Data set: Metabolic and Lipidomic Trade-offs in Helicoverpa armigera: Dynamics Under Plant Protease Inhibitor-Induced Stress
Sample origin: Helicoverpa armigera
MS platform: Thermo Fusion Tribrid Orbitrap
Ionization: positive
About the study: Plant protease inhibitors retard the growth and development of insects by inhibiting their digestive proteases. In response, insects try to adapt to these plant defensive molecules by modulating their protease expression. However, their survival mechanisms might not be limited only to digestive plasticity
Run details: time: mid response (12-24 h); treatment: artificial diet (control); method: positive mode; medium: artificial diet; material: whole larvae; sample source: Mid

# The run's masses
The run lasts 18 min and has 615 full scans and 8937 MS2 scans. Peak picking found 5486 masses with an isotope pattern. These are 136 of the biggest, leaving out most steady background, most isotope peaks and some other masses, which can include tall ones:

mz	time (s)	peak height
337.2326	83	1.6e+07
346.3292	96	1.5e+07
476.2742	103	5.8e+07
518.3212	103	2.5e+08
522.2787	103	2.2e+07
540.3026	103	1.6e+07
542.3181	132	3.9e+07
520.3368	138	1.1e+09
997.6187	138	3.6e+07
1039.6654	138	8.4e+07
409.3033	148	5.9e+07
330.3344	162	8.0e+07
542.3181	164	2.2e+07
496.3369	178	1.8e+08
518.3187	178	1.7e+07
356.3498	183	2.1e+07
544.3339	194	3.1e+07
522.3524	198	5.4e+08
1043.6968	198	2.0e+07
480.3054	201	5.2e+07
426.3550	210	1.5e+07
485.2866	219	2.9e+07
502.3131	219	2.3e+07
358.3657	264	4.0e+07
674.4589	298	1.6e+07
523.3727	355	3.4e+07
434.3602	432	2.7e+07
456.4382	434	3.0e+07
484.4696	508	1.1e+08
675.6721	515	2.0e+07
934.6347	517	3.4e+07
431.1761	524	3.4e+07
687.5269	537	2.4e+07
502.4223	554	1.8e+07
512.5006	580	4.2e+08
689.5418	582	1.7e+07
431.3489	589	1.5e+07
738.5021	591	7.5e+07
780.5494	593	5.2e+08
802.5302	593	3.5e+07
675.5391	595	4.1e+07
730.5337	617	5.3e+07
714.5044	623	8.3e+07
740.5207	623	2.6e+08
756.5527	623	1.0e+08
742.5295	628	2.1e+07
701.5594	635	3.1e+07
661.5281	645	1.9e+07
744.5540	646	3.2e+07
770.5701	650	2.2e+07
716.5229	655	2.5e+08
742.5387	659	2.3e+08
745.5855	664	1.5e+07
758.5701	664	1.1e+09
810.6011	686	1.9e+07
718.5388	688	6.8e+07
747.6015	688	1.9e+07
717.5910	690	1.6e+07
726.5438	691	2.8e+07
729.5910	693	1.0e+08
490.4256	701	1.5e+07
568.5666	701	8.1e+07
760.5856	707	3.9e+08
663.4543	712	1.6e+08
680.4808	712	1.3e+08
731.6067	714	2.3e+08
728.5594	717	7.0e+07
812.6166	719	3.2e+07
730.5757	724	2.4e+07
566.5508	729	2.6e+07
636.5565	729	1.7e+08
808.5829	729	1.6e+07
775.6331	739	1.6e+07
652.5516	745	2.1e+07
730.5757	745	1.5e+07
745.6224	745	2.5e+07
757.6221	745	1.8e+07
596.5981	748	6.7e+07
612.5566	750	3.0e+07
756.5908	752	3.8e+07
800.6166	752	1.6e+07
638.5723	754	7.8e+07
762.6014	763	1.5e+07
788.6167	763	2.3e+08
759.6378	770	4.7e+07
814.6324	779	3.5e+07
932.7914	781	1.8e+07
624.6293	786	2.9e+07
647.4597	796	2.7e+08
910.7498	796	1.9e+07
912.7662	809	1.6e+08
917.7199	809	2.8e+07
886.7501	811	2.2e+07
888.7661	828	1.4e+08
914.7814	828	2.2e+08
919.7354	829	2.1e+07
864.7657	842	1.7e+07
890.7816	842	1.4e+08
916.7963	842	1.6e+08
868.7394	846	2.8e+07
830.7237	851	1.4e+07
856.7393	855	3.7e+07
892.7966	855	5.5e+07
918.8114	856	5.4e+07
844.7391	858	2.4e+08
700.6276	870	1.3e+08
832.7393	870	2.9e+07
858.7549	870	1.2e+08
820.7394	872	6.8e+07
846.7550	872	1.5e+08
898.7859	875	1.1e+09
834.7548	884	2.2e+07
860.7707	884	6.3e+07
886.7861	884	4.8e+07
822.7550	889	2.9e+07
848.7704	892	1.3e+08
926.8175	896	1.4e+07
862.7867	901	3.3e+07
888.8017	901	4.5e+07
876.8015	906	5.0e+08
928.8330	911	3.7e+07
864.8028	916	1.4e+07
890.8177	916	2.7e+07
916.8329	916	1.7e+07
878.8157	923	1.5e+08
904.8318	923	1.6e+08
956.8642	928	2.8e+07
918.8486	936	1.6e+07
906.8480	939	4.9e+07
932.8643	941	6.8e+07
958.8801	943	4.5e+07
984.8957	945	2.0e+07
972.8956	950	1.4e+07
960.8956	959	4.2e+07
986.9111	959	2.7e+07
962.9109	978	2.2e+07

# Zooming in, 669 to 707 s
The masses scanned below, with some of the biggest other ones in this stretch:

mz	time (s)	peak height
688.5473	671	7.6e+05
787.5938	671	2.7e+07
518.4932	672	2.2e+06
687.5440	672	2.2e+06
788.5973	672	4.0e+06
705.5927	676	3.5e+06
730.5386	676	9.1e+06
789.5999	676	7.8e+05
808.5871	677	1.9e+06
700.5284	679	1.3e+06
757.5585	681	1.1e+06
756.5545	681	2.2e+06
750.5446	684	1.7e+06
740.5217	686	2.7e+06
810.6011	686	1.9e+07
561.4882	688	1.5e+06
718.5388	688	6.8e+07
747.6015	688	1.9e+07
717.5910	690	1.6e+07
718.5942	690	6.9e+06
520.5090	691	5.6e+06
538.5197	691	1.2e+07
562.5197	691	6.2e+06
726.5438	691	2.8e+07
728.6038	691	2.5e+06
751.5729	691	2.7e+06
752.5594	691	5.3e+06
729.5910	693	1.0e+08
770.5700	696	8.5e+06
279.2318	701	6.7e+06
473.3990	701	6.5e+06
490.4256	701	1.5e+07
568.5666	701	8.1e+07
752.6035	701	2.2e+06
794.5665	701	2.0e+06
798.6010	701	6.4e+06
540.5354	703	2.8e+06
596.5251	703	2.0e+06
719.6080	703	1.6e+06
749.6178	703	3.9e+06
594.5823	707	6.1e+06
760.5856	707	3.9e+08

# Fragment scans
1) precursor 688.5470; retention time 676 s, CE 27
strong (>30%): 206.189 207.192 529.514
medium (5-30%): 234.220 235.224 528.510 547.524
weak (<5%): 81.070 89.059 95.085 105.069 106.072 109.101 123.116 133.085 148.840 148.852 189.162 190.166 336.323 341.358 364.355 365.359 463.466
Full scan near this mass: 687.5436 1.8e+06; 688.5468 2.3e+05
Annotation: The ion is C38H76N2O6P+. What was isolated is the M+1 isotope of that ion.

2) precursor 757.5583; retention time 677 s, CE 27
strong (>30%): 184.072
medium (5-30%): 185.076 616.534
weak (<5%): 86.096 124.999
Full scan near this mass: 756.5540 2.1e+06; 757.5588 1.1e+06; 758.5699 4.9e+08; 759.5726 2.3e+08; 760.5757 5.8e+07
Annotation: The ion is C42H79NO8P+. What was isolated is the M+1 isotope of that ion. Estimated probability 0.96.

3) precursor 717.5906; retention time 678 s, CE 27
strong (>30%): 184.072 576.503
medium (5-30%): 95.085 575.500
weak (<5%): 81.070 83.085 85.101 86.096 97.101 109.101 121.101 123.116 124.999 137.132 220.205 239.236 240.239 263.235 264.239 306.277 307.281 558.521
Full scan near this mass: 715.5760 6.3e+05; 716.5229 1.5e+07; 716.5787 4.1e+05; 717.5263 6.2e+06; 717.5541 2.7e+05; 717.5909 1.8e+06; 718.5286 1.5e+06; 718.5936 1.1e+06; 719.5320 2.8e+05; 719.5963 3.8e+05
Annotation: The ion is C40H82N2O6P+. The spectrum may be mixed.

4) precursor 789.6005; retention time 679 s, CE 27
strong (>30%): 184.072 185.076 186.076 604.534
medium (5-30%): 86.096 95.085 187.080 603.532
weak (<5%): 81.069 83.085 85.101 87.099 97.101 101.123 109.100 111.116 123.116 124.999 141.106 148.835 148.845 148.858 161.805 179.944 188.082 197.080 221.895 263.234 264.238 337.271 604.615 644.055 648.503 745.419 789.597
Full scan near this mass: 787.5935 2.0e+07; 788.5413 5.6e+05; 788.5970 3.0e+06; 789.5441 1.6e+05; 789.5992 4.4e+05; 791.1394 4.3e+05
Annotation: Fragments with one fitting formula: 95.085 C7H11+, 86.096 C5H12N+.

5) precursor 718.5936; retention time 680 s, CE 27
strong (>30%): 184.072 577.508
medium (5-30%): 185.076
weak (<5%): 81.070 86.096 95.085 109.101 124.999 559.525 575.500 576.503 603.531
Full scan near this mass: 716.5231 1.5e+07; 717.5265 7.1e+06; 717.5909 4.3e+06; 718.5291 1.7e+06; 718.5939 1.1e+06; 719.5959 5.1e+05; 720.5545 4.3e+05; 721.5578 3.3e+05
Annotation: Lipid SM 35:1;O2 (C40H81N2O6P, [M+H]+); chains and positions are not fixed. What was isolated is the M+1 isotope of that ion. Estimated probability 0.93. The spectrum may be mixed.

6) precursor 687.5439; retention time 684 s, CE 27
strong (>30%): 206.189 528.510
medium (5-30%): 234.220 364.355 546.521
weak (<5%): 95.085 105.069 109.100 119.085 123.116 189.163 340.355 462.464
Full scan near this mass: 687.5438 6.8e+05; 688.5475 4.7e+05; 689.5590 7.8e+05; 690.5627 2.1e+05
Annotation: Likely the lipid PE-Cer 36:2;O2 (C38H75N2O6P, [M+H]+). Estimated probability 0.79.
Peak formulas, by exact mass: 206.189 C14H24N+ | 234.220 C16H28N+ | 364.355 C24H46NO+ | 528.510 C36H66NO+ | 546.521 C36H68NO2+ (C2H8NO4P lost)

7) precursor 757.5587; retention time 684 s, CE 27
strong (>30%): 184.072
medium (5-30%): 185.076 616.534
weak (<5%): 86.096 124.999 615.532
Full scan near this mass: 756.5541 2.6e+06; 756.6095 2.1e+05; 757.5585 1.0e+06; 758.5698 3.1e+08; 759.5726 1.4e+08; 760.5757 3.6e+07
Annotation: The ion is C42H79NO8P+. What was isolated is the M+1 isotope of that ion. Estimated probability 0.96.

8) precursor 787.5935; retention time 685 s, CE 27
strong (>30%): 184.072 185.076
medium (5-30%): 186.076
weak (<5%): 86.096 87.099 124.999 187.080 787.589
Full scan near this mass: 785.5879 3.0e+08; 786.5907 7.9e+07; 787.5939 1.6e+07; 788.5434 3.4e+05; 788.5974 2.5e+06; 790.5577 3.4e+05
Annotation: Tentatively the lipid PC 33:1 (C41H80NO8P, [M+CH3CN+H]+). This ion alone may not settle the call. Estimated probability 0.50.
Peak formulas, by exact mass: 184.072 C5H15NO4P+ | 787.589 precursor

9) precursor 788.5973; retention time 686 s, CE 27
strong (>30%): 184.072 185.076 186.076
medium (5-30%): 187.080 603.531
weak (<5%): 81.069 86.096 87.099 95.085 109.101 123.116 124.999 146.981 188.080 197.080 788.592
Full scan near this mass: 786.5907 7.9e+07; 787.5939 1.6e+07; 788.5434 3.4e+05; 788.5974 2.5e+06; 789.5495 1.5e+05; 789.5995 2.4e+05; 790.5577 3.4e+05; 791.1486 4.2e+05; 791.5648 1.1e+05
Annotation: Best ion formula, uncertain: C42H83N3O8P+. This ion alone may not settle the call. Estimated probability 0.52.
Peak formulas, by exact mass: 86.096 C5H12N+ | 186.076 C8H12NO4+ | 788.592 precursor

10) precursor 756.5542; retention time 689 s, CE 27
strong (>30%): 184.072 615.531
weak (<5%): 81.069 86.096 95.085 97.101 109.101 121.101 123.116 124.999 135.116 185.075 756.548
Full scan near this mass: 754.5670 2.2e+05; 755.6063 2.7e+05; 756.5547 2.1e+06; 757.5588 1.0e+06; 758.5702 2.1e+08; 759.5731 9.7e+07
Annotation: The ion is C42H79NO8P+. Estimated probability 0.96. Class: Glycerophospholipids. A better scan would help confirm this.
Peak formulas, by exact mass: 184.072 C5H15NO4P+ | 615.531 C40H71O4+ (C2H8NO4P lost) | 756.548 precursor

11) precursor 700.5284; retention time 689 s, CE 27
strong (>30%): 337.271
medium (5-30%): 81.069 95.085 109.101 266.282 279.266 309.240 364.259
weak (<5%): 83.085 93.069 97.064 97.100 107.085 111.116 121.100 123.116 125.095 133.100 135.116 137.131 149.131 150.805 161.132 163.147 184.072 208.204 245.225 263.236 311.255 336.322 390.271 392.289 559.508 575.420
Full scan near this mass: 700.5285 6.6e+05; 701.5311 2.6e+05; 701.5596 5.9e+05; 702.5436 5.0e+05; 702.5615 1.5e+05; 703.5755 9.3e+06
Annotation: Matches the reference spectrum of PE O-34:3: C39H74NO7P, ion [M+H]+. Sum composition; the individual chains are not resolved.
Peak formulas, by exact mass: 93.069 C7H9+ | 95.085 C7H11+ | 97.064 C6H9O+ | 97.100 C7H13+ | 107.085 C8H11+ | 109.101 C8H13+ | 121.100 C9H13+ | 123.116 C9H15+ | 133.100 C10H13+ | 135.116 C10H15+ | 137.131 C10H17+ | 149.131 C11H17+ | 161.132 C12H17+ | 163.147 C12H19+ | 245.225 C18H29+ | 263.236 C18H31O+ | 266.282 C18H36N+ | 337.271 C21H37O3+ | 364.259 C18H39NO4P+

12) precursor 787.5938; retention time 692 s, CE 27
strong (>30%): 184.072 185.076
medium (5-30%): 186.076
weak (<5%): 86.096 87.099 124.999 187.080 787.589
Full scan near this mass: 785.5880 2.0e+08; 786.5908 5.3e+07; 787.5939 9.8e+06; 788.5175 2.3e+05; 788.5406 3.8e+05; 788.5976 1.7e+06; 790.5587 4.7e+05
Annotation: Tentatively the lipid PE 38:3 (C43H80NO8P, [M+NH4]+). This ion alone may not settle the call. Estimated probability 0.55.
Peak formulas, by exact mass: 184.072 C5H15NO4P+ | 787.589 precursor

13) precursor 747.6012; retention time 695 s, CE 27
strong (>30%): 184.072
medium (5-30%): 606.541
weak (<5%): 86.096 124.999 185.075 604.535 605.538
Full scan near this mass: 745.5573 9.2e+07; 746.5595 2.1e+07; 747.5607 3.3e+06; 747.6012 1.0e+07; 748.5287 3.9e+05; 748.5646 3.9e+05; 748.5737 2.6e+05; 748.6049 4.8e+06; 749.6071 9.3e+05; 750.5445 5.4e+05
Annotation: The ion is C41H84N2O7P+. This ion alone may not settle the call. Estimated probability 0.91.
Peak formulas, by exact mass: 184.072 C5H15NO4P+ | 606.541 C38H72NO4+

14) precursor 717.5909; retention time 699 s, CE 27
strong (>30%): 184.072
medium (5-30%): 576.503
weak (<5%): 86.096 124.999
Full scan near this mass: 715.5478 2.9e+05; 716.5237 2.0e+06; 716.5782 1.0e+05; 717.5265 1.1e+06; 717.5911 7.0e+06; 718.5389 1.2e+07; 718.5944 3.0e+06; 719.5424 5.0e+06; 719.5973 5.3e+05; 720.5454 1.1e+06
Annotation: Likely formula C40H81N2O6P ([M+H]+, ion C40H82N2O6P+). Estimated probability 1.00. Class: Sphingolipids.
Peak formulas, by exact mass: 184.072 C5H15NO4P+

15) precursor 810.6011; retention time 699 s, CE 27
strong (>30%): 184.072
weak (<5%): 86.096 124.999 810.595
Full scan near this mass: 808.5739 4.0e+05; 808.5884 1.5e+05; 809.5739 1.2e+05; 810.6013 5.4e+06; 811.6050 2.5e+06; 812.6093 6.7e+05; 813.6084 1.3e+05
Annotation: Likely formula C46H84NO8P ([M+H]+, ion C46H85NO8P+). Estimated probability 1.00. Class: Glycerophospholipids.
Peak formulas, by exact mass: 184.072 C5H15NO4P+ | 810.595 precursor

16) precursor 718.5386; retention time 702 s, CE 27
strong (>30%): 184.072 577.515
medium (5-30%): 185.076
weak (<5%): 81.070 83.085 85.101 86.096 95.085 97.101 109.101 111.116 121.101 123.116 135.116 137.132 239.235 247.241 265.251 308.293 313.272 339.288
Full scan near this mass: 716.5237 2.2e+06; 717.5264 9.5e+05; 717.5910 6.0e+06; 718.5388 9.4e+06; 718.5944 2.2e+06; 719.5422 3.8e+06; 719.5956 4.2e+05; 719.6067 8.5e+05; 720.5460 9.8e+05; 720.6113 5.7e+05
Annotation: The ion is C39H77NO8P+. Estimated probability 1.00. Class: Glycerophospholipids.
Peak formulas, by exact mass: 95.085 C7H11+ | 184.072 C5H15NO4P+ | 265.251 C18H33O+ | 577.515 C37H69O4+ (C2H8NO4P lost)

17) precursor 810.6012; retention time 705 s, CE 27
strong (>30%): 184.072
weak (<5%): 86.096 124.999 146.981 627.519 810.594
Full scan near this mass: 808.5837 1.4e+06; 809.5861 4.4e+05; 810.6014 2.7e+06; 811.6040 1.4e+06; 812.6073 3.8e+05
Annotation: Level 3: PC 38:4 | C46H84NO8P | [M+H]+.
Peak formulas, by exact mass: 184.072 C5H15NO4P+ | 810.594 precursor

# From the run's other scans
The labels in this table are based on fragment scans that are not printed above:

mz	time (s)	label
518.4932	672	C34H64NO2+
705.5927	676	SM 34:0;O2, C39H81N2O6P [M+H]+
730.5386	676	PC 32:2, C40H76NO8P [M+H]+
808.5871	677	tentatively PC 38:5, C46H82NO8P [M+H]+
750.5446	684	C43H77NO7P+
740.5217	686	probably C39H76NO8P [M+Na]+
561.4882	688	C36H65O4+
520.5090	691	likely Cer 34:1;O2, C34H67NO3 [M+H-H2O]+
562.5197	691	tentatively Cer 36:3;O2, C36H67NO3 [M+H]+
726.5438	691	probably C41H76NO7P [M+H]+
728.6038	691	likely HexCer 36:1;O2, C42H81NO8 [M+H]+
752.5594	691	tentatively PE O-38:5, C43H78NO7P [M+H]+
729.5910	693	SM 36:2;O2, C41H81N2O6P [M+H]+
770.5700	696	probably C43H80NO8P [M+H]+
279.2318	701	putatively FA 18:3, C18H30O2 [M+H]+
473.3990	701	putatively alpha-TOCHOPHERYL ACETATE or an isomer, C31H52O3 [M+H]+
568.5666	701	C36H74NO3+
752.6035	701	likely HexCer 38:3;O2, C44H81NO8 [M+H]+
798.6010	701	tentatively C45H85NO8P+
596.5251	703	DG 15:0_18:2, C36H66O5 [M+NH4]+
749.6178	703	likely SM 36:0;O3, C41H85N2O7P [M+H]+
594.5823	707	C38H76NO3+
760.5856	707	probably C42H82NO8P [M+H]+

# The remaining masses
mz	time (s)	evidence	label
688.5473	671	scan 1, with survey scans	probably an isotope peak of 687.5440
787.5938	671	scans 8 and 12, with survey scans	probably an isotope peak of 784.5859, and not the ion that its scan alone suggests
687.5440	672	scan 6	likely PE-Cer 36:2;O2, C38H75N2O6P [M+H]+
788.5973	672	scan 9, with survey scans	probably an isotope peak of 784.5859, and not the ion that its scan alone suggests
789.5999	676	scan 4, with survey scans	probably an isotope peak of 784.5859
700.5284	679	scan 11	putatively PE O-34:3, C39H74NO7P [M+H]+
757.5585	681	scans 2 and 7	perhaps an isotope peak of C42H79NO8P+
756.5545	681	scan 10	probably C42H79NO8P+
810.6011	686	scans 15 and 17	PC 38:4, C46H84NO8P [M+H]+
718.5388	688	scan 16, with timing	probably [M+H]+ of the molecule that gives 740.5217 (C39H76NO8P)
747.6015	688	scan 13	probably C41H84N2O7P+
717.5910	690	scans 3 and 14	probably C40H81N2O6P [M+H]+
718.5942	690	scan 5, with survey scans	probably an isotope peak of 717.5910
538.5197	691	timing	probably [M+H]+ of the molecule that gives 520.5090 (likely Cer 34:1;O2)
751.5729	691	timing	probably [M+Na]+ of the molecule that gives 729.5910 (SM 36:2;O2)
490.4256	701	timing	probably [M+NH4]+ of the molecule that gives 473.3990 (putatively alpha-TOCHOPHERYL ACETATE or an isomer)
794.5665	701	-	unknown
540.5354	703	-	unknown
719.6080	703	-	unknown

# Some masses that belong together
- At 686 s, 2 masses probably come from one molecule, C39H76NO8P: 740.5217 [M+Na]+ and 718.5388 [M+H]+.
- At 691 s, 2 masses probably come from one molecule, likely Cer 34:1;O2 (C34H67NO3): 520.5090 [M+H-H2O]+ and 538.5197 [M+H]+.
- At 693 s, 2 masses probably come from one molecule, SM 36:2;O2 (C41H81N2O6P): 729.5910 [M+H]+ and 751.5729 [M+Na]+.
- At 701 s, 2 masses probably come from one molecule, putatively alpha-TOCHOPHERYL ACETATE or an isomer (C31H52O3): 473.3990 [M+H]+ and 490.4256 [M+NH4]+.